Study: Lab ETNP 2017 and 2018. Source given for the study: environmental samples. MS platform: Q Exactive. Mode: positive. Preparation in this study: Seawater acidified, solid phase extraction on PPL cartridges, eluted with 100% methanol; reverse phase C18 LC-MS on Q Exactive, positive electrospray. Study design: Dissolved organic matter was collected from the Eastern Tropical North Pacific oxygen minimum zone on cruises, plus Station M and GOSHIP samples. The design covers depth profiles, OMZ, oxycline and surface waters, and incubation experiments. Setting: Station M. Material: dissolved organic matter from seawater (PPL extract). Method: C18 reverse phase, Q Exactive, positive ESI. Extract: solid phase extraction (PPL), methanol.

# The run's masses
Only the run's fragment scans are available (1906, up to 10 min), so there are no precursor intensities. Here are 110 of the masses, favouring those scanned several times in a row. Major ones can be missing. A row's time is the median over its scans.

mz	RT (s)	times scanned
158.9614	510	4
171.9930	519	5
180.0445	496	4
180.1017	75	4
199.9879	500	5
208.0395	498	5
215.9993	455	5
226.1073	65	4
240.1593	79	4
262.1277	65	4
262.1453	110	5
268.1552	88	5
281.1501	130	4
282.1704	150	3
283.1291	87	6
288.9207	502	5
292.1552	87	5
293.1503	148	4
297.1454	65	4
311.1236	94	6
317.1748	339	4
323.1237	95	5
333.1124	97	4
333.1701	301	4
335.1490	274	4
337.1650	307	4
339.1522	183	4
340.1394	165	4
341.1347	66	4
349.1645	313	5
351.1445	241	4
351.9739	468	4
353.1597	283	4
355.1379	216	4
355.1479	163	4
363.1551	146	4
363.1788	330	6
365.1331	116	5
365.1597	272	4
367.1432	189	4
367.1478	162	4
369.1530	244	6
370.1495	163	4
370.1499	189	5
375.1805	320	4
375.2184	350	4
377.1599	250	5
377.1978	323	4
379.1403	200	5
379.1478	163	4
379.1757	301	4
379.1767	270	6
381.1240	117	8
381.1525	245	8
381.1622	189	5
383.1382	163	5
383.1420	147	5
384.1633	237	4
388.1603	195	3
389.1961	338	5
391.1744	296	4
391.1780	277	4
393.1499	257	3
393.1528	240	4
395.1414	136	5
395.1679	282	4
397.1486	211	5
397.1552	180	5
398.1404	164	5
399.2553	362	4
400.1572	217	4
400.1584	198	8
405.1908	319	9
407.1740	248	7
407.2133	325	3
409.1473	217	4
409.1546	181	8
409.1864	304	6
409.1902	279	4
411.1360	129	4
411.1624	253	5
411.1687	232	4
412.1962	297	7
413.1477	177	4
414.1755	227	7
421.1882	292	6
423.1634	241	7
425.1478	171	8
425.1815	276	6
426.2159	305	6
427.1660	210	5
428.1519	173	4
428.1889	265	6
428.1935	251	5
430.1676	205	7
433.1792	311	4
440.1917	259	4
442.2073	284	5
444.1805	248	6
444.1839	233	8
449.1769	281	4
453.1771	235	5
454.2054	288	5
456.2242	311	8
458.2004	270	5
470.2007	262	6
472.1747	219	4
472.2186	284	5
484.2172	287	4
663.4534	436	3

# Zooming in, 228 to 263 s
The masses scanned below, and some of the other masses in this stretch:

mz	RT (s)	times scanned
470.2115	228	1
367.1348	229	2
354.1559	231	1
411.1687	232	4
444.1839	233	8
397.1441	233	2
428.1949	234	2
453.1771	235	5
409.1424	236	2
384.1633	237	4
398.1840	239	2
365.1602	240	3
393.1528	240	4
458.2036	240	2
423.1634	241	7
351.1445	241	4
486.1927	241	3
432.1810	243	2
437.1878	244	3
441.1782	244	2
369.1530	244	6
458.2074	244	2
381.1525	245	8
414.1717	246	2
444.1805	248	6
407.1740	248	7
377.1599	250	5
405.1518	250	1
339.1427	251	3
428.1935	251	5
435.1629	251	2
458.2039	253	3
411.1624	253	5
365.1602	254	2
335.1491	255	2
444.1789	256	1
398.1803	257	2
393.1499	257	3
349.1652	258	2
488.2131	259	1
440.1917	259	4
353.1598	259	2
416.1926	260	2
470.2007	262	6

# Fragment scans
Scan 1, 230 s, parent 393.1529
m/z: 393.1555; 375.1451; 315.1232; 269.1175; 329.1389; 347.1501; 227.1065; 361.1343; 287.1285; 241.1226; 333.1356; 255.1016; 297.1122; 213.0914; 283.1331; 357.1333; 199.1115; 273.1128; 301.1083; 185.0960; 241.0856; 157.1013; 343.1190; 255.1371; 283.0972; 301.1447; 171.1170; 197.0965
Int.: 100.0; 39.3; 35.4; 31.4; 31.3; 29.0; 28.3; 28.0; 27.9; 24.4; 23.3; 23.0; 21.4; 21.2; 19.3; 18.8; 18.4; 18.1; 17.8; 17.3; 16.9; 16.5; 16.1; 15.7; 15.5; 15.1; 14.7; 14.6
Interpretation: Likely formula C20H24O8 ([M+H]+, ion C20H25O8+). Confidence 0.91.
Peaks: 157.1013 = C12H13+ | 171.1170 = C13H15+ | 185.0960 = C13H13O+ | 197.0965 = C14H13O+ | 199.1115 = C14H15O+ | 213.0914 = C14H13O2+ | 227.1065 = C15H15O2+ | 241.0856 = C15H13O3+ | 241.1226 = C16H17O2+ | 255.1016 = C16H15O3+ | 255.1371 = C17H19O2+ | 269.1175 = C17H17O3+ | 273.1128 = C16H17O4+ | 283.0972 = C17H15O4+ | 283.1331 = C18H19O3+ | 287.1285 = C17H19O4+ | 297.1122 = C18H17O4+ | 301.1083 = C17H17O5+ loss of C3H8O3 | 301.1447 = C18H21O4+ loss of C2H4O4 | 315.1232 = C18H19O5+ loss of C2H6O3 | 329.1389 = C19H21O5+ loss of CH2O2 + H2O | 343.1190 = C19H19O6+ | 347.1501 = C19H23O6+ loss of CH2O2 | 357.1333 = C20H21O6+ loss of 2 H2O | 375.1451 = C20H23O7+ loss of H2O | 393.1555 = C20H25O8+ precursor

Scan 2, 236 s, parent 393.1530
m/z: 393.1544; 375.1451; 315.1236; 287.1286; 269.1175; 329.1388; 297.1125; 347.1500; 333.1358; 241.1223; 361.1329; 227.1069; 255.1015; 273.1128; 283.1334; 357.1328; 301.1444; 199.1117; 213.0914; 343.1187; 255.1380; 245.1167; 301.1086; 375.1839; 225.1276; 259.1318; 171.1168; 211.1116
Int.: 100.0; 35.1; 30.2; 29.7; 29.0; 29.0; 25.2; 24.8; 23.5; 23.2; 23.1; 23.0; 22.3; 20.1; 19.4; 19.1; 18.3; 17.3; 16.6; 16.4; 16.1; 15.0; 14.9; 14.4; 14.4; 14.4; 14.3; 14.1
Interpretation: Likely formula C20H24O8 ([M+H]+, ion C20H25O8+). Confidence 0.92.
Peaks: 171.1168 = C13H15+ | 199.1117 = C14H15O+ | 211.1116 = C15H15O+ | 213.0914 = C14H13O2+ | 225.1276 = C16H17O+ | 227.1069 = C15H15O2+ | 241.1223 = C16H17O2+ | 245.1167 = C15H17O3+ | 255.1015 = C16H15O3+ | 255.1380 = C17H19O2+ | 259.1318 = C16H19O3+ | 269.1175 = C17H17O3+ | 273.1128 = C16H17O4+ | 283.1334 = C18H19O3+ | 287.1286 = C17H19O4+ | 297.1125 = C18H17O4+ | 301.1086 = C17H17O5+ loss of C3H8O3 | 301.1444 = C18H21O4+ loss of C2H4O4 | 315.1236 = C18H19O5+ loss of C2H6O3 | 329.1388 = C19H21O5+ loss of CH2O2 + H2O | 343.1187 = C19H19O6+ | 347.1500 = C19H23O6+ loss of CH2O2 | 357.1328 = C20H21O6+ loss of 2 H2O | 375.1451 = C20H23O7+ loss of H2O | 393.1544 = C20H25O8+ precursor

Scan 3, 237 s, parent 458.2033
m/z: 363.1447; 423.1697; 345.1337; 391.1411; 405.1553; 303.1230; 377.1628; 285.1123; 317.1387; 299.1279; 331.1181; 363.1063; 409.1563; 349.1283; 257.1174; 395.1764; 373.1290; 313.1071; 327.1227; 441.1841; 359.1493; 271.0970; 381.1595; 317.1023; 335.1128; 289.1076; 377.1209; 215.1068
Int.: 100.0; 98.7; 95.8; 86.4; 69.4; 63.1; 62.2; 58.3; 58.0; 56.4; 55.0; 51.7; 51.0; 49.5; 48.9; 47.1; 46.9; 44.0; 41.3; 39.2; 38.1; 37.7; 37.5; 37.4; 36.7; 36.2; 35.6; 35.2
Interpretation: Likely formula C21H28O10 ([M+NH4]+, ion C21H32NO10+). Confidence 0.94.
Peaks: 215.1068 = C14H15O2+ | 299.1279 = C18H19O4+ | 313.1071 = C18H17O5+ | 317.1387 = C18H21O5+ | 327.1227 = C19H19O5+ | 331.1181 = C18H19O6+ | 345.1337 = C19H21O6+ | 349.1283 = C18H21O7+ | 359.1493 = C20H23O6+ | 363.1063 = C18H19O8+ | 363.1447 = C19H23O7+ | 373.1290 = C20H21O7+ | 405.1553 = C21H25O8+ loss of 2 H2O + NH3

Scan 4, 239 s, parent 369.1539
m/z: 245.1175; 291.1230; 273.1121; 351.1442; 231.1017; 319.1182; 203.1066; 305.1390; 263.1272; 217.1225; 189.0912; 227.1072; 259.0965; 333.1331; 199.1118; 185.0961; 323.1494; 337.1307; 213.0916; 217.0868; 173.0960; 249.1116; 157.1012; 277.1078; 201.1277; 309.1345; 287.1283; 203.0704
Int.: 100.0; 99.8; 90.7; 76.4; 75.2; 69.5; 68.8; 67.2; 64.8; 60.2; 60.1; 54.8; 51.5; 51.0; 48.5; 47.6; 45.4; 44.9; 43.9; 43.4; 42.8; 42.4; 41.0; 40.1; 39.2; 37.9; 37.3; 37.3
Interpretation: Composition C18H25O8+; not identified further. Confidence 0.98.
Peaks: 157.1012 = C12H13+ | 173.0960 = C12H13O+ | 185.0961 = C13H13O+ | 189.0912 = C12H13O2+ | 199.1118 = C14H15O+ | 201.1277 = C14H17O+ | 203.0704 = C12H11O3+ | 203.1066 = C13H15O2+ | 217.0868 = C13H13O3+ | 217.1225 = C14H17O2+ | 227.1072 = C15H15O2+ | 231.1017 = C14H15O3+ | 245.1175 = C15H17O3+ | 249.1116 = C14H17O4+ | 259.0965 = C15H15O4+ | 263.1272 = C15H19O4+ | 273.1121 = C16H17O4+ | 277.1078 = C15H17O5+ loss of C3H8O3 | 287.1283 = C17H19O4+ | 291.1230 = C16H19O5+ loss of C2H6O3 | 305.1390 = C17H21O5+ loss of CH2O2 + H2O | 309.1345 = C16H21O6+ loss of C2H4O2 | 319.1182 = C17H19O6+ | 323.1494 = C17H23O6+ loss of CH2O2 | 333.1331 = C18H21O6+ loss of 2 H2O | 351.1442 = C18H23O7+ loss of H2O

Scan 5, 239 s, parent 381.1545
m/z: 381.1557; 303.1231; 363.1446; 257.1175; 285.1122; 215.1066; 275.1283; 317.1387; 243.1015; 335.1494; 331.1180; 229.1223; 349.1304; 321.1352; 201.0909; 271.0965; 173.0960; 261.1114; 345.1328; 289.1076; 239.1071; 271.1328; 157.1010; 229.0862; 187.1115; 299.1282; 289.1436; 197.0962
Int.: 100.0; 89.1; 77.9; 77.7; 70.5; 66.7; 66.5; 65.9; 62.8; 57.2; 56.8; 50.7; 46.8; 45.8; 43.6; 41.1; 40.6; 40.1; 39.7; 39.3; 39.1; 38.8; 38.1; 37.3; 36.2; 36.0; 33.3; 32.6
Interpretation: Composition C19H25O8+; not identified further. Confidence 1.00.
Peaks: 157.1010 = C12H13+ | 173.0960 = C12H13O+ | 187.1115 = C13H15O+ | 197.0962 = C14H13O+ | 201.0909 = C13H13O2+ | 215.1066 = C14H15O2+ | 229.0862 = C14H13O3+ | 229.1223 = C15H17O2+ | 239.1071 = C16H15O2+ | 243.1015 = C15H15O3+ | 257.1175 = C16H17O3+ | 261.1114 = C15H17O4+ | 271.0965 = C16H15O4+ | 271.1328 = C17H19O3+ | 275.1283 = C16H19O4+ | 285.1122 = C17H17O4+ | 289.1076 = C16H17O5+ loss of C3H8O3 | 289.1436 = C17H21O4+ loss of C2H4O4 | 299.1282 = C18H19O4+ | 303.1231 = C17H19O5+ loss of C2H6O3 | 317.1387 = C18H21O5+ loss of CH2O2 + H2O | 331.1180 = C18H19O6+ | 335.1494 = C18H23O6+ loss of CH2O2 | 345.1328 = C19H21O6+ loss of 2 H2O | 363.1446 = C19H23O7+ loss of H2O | 381.1557 = C19H25O8+ precursor

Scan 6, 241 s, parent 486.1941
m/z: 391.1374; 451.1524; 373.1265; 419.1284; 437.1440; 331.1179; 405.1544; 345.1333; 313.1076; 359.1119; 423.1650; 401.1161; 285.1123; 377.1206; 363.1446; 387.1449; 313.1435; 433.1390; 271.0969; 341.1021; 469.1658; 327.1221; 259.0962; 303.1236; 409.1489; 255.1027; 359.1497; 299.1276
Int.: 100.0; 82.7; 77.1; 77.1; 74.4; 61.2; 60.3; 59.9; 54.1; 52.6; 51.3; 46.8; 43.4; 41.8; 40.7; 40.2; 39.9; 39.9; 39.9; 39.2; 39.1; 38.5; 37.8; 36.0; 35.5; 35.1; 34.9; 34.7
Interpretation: Composition C22H32NO11+; not identified further. Confidence 0.99.
Peaks: 255.1027 = C16H15O3+ | 259.0962 = C15H15O4+ | 303.1236 = C17H19O5+ | 313.1435 = C19H21O4+ | 327.1221 = C19H19O5+ | 341.1021 = C19H17O6+ | 345.1333 = C19H21O6+ | 359.1119 = C19H19O7+ | 359.1497 = C20H23O6+ | 363.1446 = C19H23O7+ | 387.1449 = C21H23O7+ | 391.1374 = C20H23O8+ | 405.1544 = C21H25O8+ | 409.1489 = C20H25O9+ loss of C2H7NO2 | 423.1650 = C21H27O9+ loss of CH5NO2 | 437.1440 = C21H25O10+

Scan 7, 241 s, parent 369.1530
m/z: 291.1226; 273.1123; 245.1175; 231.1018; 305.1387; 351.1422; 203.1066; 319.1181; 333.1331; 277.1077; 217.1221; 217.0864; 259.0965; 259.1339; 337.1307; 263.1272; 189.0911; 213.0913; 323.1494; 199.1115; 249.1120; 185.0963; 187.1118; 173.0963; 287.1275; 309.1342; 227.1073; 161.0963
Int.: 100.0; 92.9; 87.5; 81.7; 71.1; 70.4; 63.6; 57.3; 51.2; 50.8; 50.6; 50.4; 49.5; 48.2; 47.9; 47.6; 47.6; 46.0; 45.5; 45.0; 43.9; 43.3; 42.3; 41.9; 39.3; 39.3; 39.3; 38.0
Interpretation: Likely formula C18H24O8 ([M+H]+, ion C18H25O8+). Confidence 0.90.
Peaks: 161.0963 = C11H13O+ | 173.0963 = C12H13O+ | 185.0963 = C13H13O+ | 187.1118 = C13H15O+ | 189.0911 = C12H13O2+ | 199.1115 = C14H15O+ | 203.1066 = C13H15O2+ | 217.0864 = C13H13O3+ | 217.1221 = C14H17O2+ | 227.1073 = C15H15O2+ | 231.1018 = C14H15O3+ | 245.1175 = C15H17O3+ | 249.1120 = C14H17O4+ | 259.0965 = C15H15O4+ | 259.1339 = C16H19O3+ | 263.1272 = C15H19O4+ | 273.1123 = C16H17O4+ | 277.1077 = C15H17O5+ loss of C3H8O3 | 287.1275 = C17H19O4+ | 291.1226 = C16H19O5+ loss of C2H6O3 | 305.1387 = C17H21O5+ loss of CH2O2 + H2O | 309.1342 = C16H21O6+ loss of C2H4O2 | 319.1181 = C17H19O6+ | 323.1494 = C17H23O6+ loss of CH2O2 | 333.1331 = C18H21O6+ loss of 2 H2O

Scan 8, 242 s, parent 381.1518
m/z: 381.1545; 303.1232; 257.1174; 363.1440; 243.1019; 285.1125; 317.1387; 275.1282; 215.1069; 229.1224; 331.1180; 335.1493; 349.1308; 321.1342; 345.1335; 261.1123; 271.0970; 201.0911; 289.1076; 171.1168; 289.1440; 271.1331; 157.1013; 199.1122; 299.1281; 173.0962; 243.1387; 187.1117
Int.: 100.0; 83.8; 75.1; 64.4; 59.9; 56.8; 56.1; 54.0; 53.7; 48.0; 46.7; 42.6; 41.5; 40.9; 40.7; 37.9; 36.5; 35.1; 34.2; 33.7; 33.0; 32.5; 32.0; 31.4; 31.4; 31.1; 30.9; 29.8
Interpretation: Likely formula C19H24O8 ([M+H]+, ion C19H25O8+). Confidence 0.93.
Peaks: 157.1013 = C12H13+ | 171.1168 = C13H15+ | 173.0962 = C12H13O+ | 187.1117 = C13H15O+ | 199.1122 = C14H15O+ | 201.0911 = C13H13O2+ | 215.1069 = C14H15O2+ | 229.1224 = C15H17O2+ | 243.1019 = C15H15O3+ | 243.1387 = C16H19O2+ | 257.1174 = C16H17O3+ | 261.1123 = C15H17O4+ | 271.0970 = C16H15O4+ | 271.1331 = C17H19O3+ | 275.1282 = C16H19O4+ | 285.1125 = C17H17O4+ | 289.1076 = C16H17O5+ loss of C3H8O3 | 289.1440 = C17H21O4+ loss of C2H4O4 | 299.1281 = C18H19O4+ | 303.1232 = C17H19O5+ loss of C2H6O3 | 317.1387 = C18H21O5+ loss of CH2O2 + H2O | 321.1342 = C17H21O6+ loss of C2H4O2 | 331.1180 = C18H19O6+ | 335.1493 = C18H23O6+ loss of CH2O2 | 345.1335 = C19H21O6+ loss of 2 H2O | 363.1440 = C19H23O7+ loss of H2O | 381.1545 = C19H25O8+ precursor

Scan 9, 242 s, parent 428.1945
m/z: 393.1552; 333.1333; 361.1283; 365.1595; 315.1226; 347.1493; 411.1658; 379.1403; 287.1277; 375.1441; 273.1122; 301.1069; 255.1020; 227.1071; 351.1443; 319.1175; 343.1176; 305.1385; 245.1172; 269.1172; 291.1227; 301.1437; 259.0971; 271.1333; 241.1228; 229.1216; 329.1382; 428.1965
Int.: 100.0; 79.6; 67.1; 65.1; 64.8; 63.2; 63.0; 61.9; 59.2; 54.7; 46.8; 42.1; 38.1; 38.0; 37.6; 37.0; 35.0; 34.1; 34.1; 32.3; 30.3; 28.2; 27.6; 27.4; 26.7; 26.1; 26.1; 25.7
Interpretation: Likely formula C20H26O9 ([M+NH4]+, ion C20H30NO9+). Confidence 0.98.
Peaks: 227.1071 = C15H15O2+ | 229.1216 = C15H17O2+ | 245.1172 = C15H17O3+ | 269.1172 = C17H17O3+ | 271.1333 = C17H19O3+ | 287.1277 = C17H19O4+ | 291.1227 = C16H19O5+ | 301.1069 = C17H17O5+ | 301.1437 = C18H21O4+ | 305.1385 = C17H21O5+ | 315.1226 = C18H19O5+ | 319.1175 = C17H19O6+ | 329.1382 = C19H21O5+ | 333.1333 = C18H21O6+ | 343.1176 = C19H19O6+ | 347.1493 = C19H23O6+ | 351.1443 = C18H23O7+ loss of C2H7NO2 | 361.1283 = C19H21O7+ | 365.1595 = C19H25O7+ loss of CH5NO2 | 375.1441 = C20H23O7+ loss of 2 H2O + NH3 | 379.1403 = C19H23O8+ | 393.1552 = C20H25O8+ loss of H2O + NH3 | 411.1658 = C20H27O9+ loss of NH3 | 428.1965 = C20H30NO9+ precursor

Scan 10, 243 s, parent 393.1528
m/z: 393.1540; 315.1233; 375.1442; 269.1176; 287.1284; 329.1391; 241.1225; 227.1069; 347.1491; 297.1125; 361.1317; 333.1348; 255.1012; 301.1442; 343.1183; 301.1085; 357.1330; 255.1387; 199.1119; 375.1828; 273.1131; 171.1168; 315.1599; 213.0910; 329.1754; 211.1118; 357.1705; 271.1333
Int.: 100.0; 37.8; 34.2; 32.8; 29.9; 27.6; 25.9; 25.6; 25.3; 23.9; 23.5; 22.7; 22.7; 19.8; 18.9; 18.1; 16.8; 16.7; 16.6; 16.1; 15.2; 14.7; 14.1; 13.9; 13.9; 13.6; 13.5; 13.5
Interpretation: Likely formula C20H24O8 ([M+H]+, ion C20H25O8+). Confidence 0.91.
Peaks: 171.1168 = C13H15+ | 199.1119 = C14H15O+ | 211.1118 = C15H15O+ | 213.0910 = C14H13O2+ | 227.1069 = C15H15O2+ | 241.1225 = C16H17O2+ | 255.1012 = C16H15O3+ | 255.1387 = C17H19O2+ | 269.1176 = C17H17O3+ | 271.1333 = C17H19O3+ | 273.1131 = C16H17O4+ | 287.1284 = C17H19O4+ | 297.1125 = C18H17O4+ | 301.1085 = C17H17O5+ loss of C3H8O3 | 301.1442 = C18H21O4+ loss of C2H4O4 | 315.1233 = C18H19O5+ loss of C2H6O3 | 315.1599 = C19H23O4+ loss of CH2O4 | 329.1391 = C19H21O5+ loss of CH2O2 + H2O | 333.1348 = C18H21O6+ loss of C2H4O2 | 343.1183 = C19H19O6+ | 347.1491 = C19H23O6+ loss of CH2O2 | 357.1330 = C20H21O6+ loss of 2 H2O | 375.1442 = C20H23O7+ loss of H2O | 393.1540 = C20H25O8+ precursor

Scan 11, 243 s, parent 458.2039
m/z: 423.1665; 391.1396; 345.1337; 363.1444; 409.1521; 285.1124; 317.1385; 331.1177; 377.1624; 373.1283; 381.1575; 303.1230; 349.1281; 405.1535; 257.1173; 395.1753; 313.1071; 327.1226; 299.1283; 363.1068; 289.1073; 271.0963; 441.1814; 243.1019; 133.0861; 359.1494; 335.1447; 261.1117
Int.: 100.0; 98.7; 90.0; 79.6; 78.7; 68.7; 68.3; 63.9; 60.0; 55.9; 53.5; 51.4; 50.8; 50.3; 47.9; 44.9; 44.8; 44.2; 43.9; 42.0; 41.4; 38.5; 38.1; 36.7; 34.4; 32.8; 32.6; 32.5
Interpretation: Likely formula C21H28O10 ([M+NH4]+, ion C21H32NO10+). Confidence 0.96.
Peaks: 133.0861 = C6H13O3+ | 243.1019 = C15H15O3+ | 261.1117 = C15H17O4+ | 299.1283 = C18H19O4+ | 313.1071 = C18H17O5+ | 317.1385 = C18H21O5+ | 327.1226 = C19H19O5+ | 331.1177 = C18H19O6+ | 345.1337 = C19H21O6+ | 349.1281 = C18H21O7+ | 359.1494 = C20H23O6+ | 363.1068 = C18H19O8+ | 363.1444 = C19H23O7+ | 373.1283 = C20H21O7+ | 391.1396 = C20H23O8+ | 405.1535 = C21H25O8+ loss of 2 H2O + NH3 | 423.1665 = C21H27O9+ loss of H2O + NH3

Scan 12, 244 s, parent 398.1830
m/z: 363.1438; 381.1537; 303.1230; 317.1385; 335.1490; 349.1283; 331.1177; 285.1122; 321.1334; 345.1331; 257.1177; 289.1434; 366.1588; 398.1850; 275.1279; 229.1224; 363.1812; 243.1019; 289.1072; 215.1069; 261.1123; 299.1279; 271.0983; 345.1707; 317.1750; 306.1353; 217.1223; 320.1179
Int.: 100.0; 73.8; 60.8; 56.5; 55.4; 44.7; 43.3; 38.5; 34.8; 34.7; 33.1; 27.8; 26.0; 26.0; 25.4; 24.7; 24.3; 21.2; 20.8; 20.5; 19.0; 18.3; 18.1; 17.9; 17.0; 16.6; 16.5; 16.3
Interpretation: Likely formula C19H24O8 ([M+NH4]+, ion C19H28NO8+). Confidence 0.95.
Peaks: 215.1069 = C14H15O2+ | 217.1223 = C14H17O2+ | 229.1224 = C15H17O2+ | 257.1177 = C16H17O3+ | 261.1123 = C15H17O4+ | 275.1279 = C16H19O4+ | 285.1122 = C17H17O4+ | 289.1072 = C16H17O5+ | 289.1434 = C17H21O4+ | 299.1279 = C18H19O4+ | 303.1230 = C17H19O5+ | 317.1385 = C18H21O5+ | 321.1334 = C17H21O6+ loss of C2H7NO2 | 331.1177 = C18H19O6+ | 335.1490 = C18H23O6+ loss of CH5NO2 | 345.1331 = C19H21O6+ loss of 2 H2O + NH3 | 349.1283 = C18H21O7+ | 363.1438 = C19H23O7+ loss of H2O + NH3 | 381.1537 = C19H25O8+ loss of NH3 | 398.1850 = C19H28NO8+ precursor

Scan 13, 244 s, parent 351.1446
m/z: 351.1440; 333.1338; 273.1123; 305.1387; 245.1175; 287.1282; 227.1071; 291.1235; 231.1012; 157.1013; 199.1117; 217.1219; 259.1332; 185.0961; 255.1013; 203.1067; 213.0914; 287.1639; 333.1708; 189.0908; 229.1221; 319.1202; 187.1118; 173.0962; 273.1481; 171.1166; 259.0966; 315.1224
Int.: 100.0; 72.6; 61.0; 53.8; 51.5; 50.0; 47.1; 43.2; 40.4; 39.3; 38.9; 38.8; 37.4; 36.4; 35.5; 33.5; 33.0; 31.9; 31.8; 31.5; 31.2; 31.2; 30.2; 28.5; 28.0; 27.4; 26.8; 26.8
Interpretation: Likely formula C18H22O7 ([M+H]+, ion C18H23O7+). Confidence 0.90.
Peaks: 157.1013 = C12H13+ | 171.1166 = C13H15+ | 173.0962 = C12H13O+ | 185.0961 = C13H13O+ | 187.1118 = C13H15O+ | 189.0908 = C12H13O2+ | 199.1117 = C14H15O+ | 203.1067 = C13H15O2+ | 213.0914 = C14H13O2+ | 217.1219 = C14H17O2+ | 227.1071 = C15H15O2+ | 229.1221 = C15H17O2+ | 231.1012 = C14H15O3+ | 245.1175 = C15H17O3+ | 255.1013 = C16H15O3+ | 259.0966 = C15H15O4+ loss of C3H8O3 | 259.1332 = C16H19O3+ loss of C2H4O4 | 273.1123 = C16H17O4+ loss of C2H6O3 | 273.1481 = C17H21O3+ loss of CH2O4 | 287.1282 = C17H19O4+ loss of CH2O2 + H2O | 291.1235 = C16H19O5+ loss of C2H4O2 | 305.1387 = C17H21O5+ loss of CH2O2 | 315.1224 = C18H19O5+ loss of 2 H2O | 333.1338 = C18H21O6+ loss of H2O | 351.1440 = C18H23O7+ precursor

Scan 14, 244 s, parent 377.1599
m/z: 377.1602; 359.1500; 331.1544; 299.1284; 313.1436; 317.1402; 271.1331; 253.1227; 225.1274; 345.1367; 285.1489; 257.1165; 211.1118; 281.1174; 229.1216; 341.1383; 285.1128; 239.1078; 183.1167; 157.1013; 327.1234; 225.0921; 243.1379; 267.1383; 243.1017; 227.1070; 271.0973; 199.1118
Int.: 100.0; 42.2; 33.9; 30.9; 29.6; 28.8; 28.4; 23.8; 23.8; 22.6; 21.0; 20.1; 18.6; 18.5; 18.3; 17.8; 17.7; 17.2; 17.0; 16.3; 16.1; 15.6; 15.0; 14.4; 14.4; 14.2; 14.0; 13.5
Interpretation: Composition C20H25O7+; not identified further. Confidence 1.00.
Peaks: 157.1013 = C12H13+ | 183.1167 = C14H15+ | 199.1118 = C14H15O+ | 211.1118 = C15H15O+ | 225.0921 = C15H13O2+ | 225.1274 = C16H17O+ | 227.1070 = C15H15O2+ | 229.1216 = C15H17O2+ | 239.1078 = C16H15O2+ | 243.1017 = C15H15O3+ | 243.1379 = C16H19O2+ | 253.1227 = C17H17O2+ | 257.1165 = C16H17O3+ | 267.1383 = C18H19O2+ | 271.0973 = C16H15O4+ | 271.1331 = C17H19O3+ | 281.1174 = C18H17O3+ | 285.1128 = C17H17O4+ loss of C3H8O3 | 285.1489 = C18H21O3+ loss of C2H4O4 | 299.1284 = C18H19O4+ loss of C2H6O3 | 313.1436 = C19H21O4+ loss of CH2O2 + H2O | 327.1234 = C19H19O5+ | 331.1544 = C19H23O5+ loss of CH2O2 | 341.1383 = C20H21O5+ loss of 2 H2O | 359.1500 = C20H23O6+ loss of H2O | 377.1602 = C20H25O7+ precursor

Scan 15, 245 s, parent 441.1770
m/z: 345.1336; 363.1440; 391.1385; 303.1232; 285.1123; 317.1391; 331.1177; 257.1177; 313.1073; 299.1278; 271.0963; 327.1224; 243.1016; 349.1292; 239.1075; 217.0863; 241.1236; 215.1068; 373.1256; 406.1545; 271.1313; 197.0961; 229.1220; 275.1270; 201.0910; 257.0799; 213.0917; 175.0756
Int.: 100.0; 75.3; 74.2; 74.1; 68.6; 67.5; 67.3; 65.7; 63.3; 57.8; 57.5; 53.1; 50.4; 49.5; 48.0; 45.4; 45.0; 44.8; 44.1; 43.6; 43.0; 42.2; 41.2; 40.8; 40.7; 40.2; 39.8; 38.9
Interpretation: Elutes with scan 3, and together they fit one molecule, C21H28O10, as [M+NH4]+ there and [M+H]+ here. The ion is then C21H29O10+.
Peaks: 175.0756 = C11H11O2+ | 197.0961 = C14H13O+ | 201.0910 = C13H13O2+ | 213.0917 = C14H13O2+ | 215.1068 = C14H15O2+ | 217.0863 = C13H13O3+ | 229.1220 = C15H17O2+ | 239.1075 = C16H15O2+ | 241.1236 = C16H17O2+ | 243.1016 = C15H15O3+ | 257.1177 = C16H17O3+ | 275.1270 = C16H19O4+ | 299.1278 = C18H19O4+ | 303.1232 = C17H19O5+ | 313.1073 = C18H17O5+ | 317.1391 = C18H21O5+ | 327.1224 = C19H19O5+ | 331.1177 = C18H19O6+ | 345.1336 = C19H21O6+ | 349.1292 = C18H21O7+ loss of C3H8O3 | 363.1440 = C19H23O7+ loss of C2H6O3 | 391.1385 = C20H23O8+

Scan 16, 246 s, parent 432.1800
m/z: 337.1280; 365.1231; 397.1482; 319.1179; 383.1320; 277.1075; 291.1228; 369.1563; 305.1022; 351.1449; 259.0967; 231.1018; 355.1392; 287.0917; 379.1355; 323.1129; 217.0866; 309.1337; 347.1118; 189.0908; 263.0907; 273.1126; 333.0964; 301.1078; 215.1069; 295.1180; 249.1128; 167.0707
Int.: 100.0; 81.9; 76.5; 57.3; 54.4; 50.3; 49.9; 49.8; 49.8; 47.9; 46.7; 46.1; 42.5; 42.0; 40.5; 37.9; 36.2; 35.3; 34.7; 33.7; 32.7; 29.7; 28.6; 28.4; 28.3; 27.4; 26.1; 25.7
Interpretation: Likely metal adduct ion. Confidence 0.63.

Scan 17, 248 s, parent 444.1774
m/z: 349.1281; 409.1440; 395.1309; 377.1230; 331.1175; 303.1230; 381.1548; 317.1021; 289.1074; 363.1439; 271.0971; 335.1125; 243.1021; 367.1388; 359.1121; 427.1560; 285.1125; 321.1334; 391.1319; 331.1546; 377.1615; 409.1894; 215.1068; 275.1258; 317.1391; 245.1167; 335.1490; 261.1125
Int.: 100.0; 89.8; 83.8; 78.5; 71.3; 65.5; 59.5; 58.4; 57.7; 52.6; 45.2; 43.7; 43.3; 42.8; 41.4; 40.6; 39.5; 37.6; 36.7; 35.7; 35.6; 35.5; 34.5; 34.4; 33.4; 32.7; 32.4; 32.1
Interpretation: Likely metal adduct ion. Confidence 0.62.

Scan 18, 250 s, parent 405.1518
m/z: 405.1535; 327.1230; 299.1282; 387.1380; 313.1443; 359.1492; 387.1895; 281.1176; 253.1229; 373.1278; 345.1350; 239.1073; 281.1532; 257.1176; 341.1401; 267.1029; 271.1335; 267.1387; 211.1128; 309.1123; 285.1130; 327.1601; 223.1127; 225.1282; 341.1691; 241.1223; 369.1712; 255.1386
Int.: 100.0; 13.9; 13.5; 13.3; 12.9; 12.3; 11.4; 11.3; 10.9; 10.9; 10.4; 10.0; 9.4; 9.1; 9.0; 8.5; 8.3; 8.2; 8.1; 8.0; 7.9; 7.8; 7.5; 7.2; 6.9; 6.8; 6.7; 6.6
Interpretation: Reads as calcium adduct ion (CaC15H29N2O8+). Confidence 0.69.

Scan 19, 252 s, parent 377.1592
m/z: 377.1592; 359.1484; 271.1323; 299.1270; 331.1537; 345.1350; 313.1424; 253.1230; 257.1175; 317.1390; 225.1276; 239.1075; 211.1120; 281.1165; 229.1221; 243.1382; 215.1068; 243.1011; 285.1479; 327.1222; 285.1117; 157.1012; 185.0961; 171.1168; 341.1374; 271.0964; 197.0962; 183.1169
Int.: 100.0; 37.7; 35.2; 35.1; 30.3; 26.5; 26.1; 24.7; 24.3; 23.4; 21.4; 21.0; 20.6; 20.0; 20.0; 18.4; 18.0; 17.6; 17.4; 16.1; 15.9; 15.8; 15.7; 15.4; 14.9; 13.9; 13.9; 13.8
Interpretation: Composition C20H25O7+; not identified further. Confidence 1.00.
Peaks: 157.1012 = C12H13+ | 171.1168 = C13H15+ | 183.1169 = C14H15+ | 185.0961 = C13H13O+ | 197.0962 = C14H13O+ | 211.1120 = C15H15O+ | 215.1068 = C14H15O2+ | 225.1276 = C16H17O+ | 229.1221 = C15H17O2+ | 239.1075 = C16H15O2+ | 243.1011 = C15H15O3+ | 243.1382 = C16H19O2+ | 253.1230 = C17H17O2+ | 257.1175 = C16H17O3+ | 271.0964 = C16H15O4+ | 271.1323 = C17H19O3+ | 281.1165 = C18H17O3+ | 285.1117 = C17H17O4+ loss of C3H8O3 | 285.1479 = C18H21O3+ loss of C2H4O4 | 299.1270 = C18H19O4+ loss of C2H6O3 | 313.1424 = C19H21O4+ loss of CH2O2 + H2O | 317.1390 = C18H21O5+ loss of C2H4O2 | 327.1222 = C19H19O5+ | 331.1537 = C19H23O5+ loss of CH2O2 | 341.1374 = C20H21O5+ loss of 2 H2O | 345.1350 = C19H21O6+ loss of CH4O | 359.1484 = C20H23O6+ loss of H2O | 377.1592 = C20H25O7+ precursor

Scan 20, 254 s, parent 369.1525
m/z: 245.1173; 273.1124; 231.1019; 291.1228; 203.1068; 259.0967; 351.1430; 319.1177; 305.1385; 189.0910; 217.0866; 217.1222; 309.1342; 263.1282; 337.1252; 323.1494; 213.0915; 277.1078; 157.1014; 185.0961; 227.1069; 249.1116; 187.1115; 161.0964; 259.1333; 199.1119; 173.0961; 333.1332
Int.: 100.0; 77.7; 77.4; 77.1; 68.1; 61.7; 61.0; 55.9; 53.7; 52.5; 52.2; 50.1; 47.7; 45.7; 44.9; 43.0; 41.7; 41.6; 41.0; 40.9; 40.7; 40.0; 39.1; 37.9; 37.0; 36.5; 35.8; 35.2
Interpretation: Composition C18H25O8+; not identified further. Another ion of the same compound would help confirm this. Confidence 0.95.
Peaks: 157.1014 = C12H13+ | 161.0964 = C11H13O+ | 173.0961 = C12H13O+ | 185.0961 = C13H13O+ | 187.1115 = C13H15O+ | 189.0910 = C12H13O2+ | 199.1119 = C14H15O+ | 203.1068 = C13H15O2+ | 217.0866 = C13H13O3+ | 217.1222 = C14H17O2+ | 227.1069 = C15H15O2+ | 231.1019 = C14H15O3+ | 245.1173 = C15H17O3+ | 249.1116 = C14H17O4+ | 259.0967 = C15H15O4+ | 259.1333 = C16H19O3+ | 263.1282 = C15H19O4+ | 273.1124 = C16H17O4+ | 277.1078 = C15H17O5+ loss of C3H8O3 | 291.1228 = C16H19O5+ loss of C2H6O3 | 305.1385 = C17H21O5+ loss of CH2O2 + H2O | 309.1342 = C16H21O6+ loss of C2H4O2 | 319.1177 = C17H19O6+ | 323.1494 = C17H23O6+ loss of CH2O2 | 333.1332 = C18H21O6+ loss of 2 H2O | 351.1430 = C18H23O7+ loss of H2O

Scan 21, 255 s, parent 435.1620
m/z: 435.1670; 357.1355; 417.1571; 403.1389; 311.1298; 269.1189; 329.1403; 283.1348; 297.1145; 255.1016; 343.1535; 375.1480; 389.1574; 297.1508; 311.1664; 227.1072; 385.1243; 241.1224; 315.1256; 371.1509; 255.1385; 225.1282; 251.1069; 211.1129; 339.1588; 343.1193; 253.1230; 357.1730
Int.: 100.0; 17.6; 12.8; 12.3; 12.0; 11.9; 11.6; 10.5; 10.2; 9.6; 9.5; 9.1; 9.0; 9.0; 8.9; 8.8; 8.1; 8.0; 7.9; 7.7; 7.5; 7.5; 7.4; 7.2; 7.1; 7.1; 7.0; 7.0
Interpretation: Likely metal adduct ion. Confidence 0.58.

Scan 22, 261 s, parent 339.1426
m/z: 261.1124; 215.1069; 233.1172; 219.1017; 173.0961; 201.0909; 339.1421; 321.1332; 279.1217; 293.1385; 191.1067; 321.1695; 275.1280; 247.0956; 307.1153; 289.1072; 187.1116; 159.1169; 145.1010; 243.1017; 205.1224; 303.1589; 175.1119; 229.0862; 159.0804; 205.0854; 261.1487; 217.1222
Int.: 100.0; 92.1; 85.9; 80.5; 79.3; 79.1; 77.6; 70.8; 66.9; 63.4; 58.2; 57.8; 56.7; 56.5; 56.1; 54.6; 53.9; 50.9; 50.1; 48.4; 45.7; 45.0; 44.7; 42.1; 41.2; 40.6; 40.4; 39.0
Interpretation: Likely formula C17H22O7 ([M+H]+, ion C17H23O7+). Confidence 0.93.
Peaks: 145.1010 = C11H13+ | 159.0804 = C11H11O+ | 159.1169 = C12H15+ | 173.0961 = C12H13O+ | 175.1119 = C12H15O+ | 187.1116 = C13H15O+ | 191.1067 = C12H15O2+ | 201.0909 = C13H13O2+ | 205.0854 = C12H13O3+ | 205.1224 = C13H17O2+ | 215.1069 = C14H15O2+ | 217.1222 = C14H17O2+ | 219.1017 = C13H15O3+ | 229.0862 = C14H13O3+ | 233.1172 = C14H17O3+ | 243.1017 = C15H15O3+ | 247.0956 = C14H15O4+ loss of C3H8O3 | 261.1124 = C15H17O4+ loss of C2H6O3 | 261.1487 = C16H21O3+ loss of CH2O4 | 275.1280 = C16H19O4+ loss of CH2O2 + H2O | 279.1217 = C15H19O5+ loss of C2H4O2 | 289.1072 = C16H17O5+ | 293.1385 = C16H21O5+ loss of CH2O2 | 321.1332 = C17H21O6+ loss of H2O | 339.1421 = C17H23O7+ precursor

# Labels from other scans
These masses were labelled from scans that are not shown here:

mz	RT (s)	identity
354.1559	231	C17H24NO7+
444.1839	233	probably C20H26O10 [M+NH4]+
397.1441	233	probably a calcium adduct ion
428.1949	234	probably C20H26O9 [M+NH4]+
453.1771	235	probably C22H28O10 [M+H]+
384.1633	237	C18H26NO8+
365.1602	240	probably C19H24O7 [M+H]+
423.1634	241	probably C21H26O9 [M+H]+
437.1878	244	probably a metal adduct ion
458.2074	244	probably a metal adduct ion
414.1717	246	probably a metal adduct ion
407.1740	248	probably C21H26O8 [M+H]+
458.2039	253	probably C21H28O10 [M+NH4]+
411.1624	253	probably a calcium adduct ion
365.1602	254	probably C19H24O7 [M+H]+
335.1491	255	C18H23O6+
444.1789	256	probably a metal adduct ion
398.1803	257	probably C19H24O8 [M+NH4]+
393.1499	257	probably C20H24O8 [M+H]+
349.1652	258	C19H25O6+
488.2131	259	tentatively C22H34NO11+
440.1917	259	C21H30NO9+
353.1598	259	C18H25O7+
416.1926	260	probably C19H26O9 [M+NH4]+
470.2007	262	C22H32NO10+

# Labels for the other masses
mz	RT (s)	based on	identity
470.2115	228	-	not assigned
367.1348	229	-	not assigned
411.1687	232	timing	probably [M+H]+ of the molecule that gives 428.1949 (C20H26O9)
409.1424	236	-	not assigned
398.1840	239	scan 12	probably C19H24O8 [M+NH4]+
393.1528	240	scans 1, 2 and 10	probably C20H24O8 [M+H]+
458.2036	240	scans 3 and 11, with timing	probably [M+NH4]+ of the molecule that gives 441.1782 (C21H28O10)
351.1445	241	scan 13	probably C18H22O7 [M+H]+
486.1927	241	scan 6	C22H32NO11+
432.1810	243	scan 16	probably a metal adduct ion
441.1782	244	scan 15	probably C21H28O10 [M+H]+
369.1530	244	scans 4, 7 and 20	probably C18H24O8 [M+H]+
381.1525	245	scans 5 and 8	probably C19H24O8 [M+H]+
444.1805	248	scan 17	probably a metal adduct ion
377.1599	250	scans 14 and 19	C20H25O7+
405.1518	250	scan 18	probably a calcium adduct ion
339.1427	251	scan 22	probably C17H22O7 [M+H]+
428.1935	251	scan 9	probably C20H26O9 [M+NH4]+
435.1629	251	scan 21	probably a metal adduct ion

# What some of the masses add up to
- At 234 s, 2 masses probably come from one molecule, C20H26O9: 428.1949 [M+NH4]+ and 411.1687 [M+H]+.
- At 244 s, 2 masses probably come from one molecule, C21H28O10: 441.1782 [M+H]+ and 458.2036 [M+NH4]+.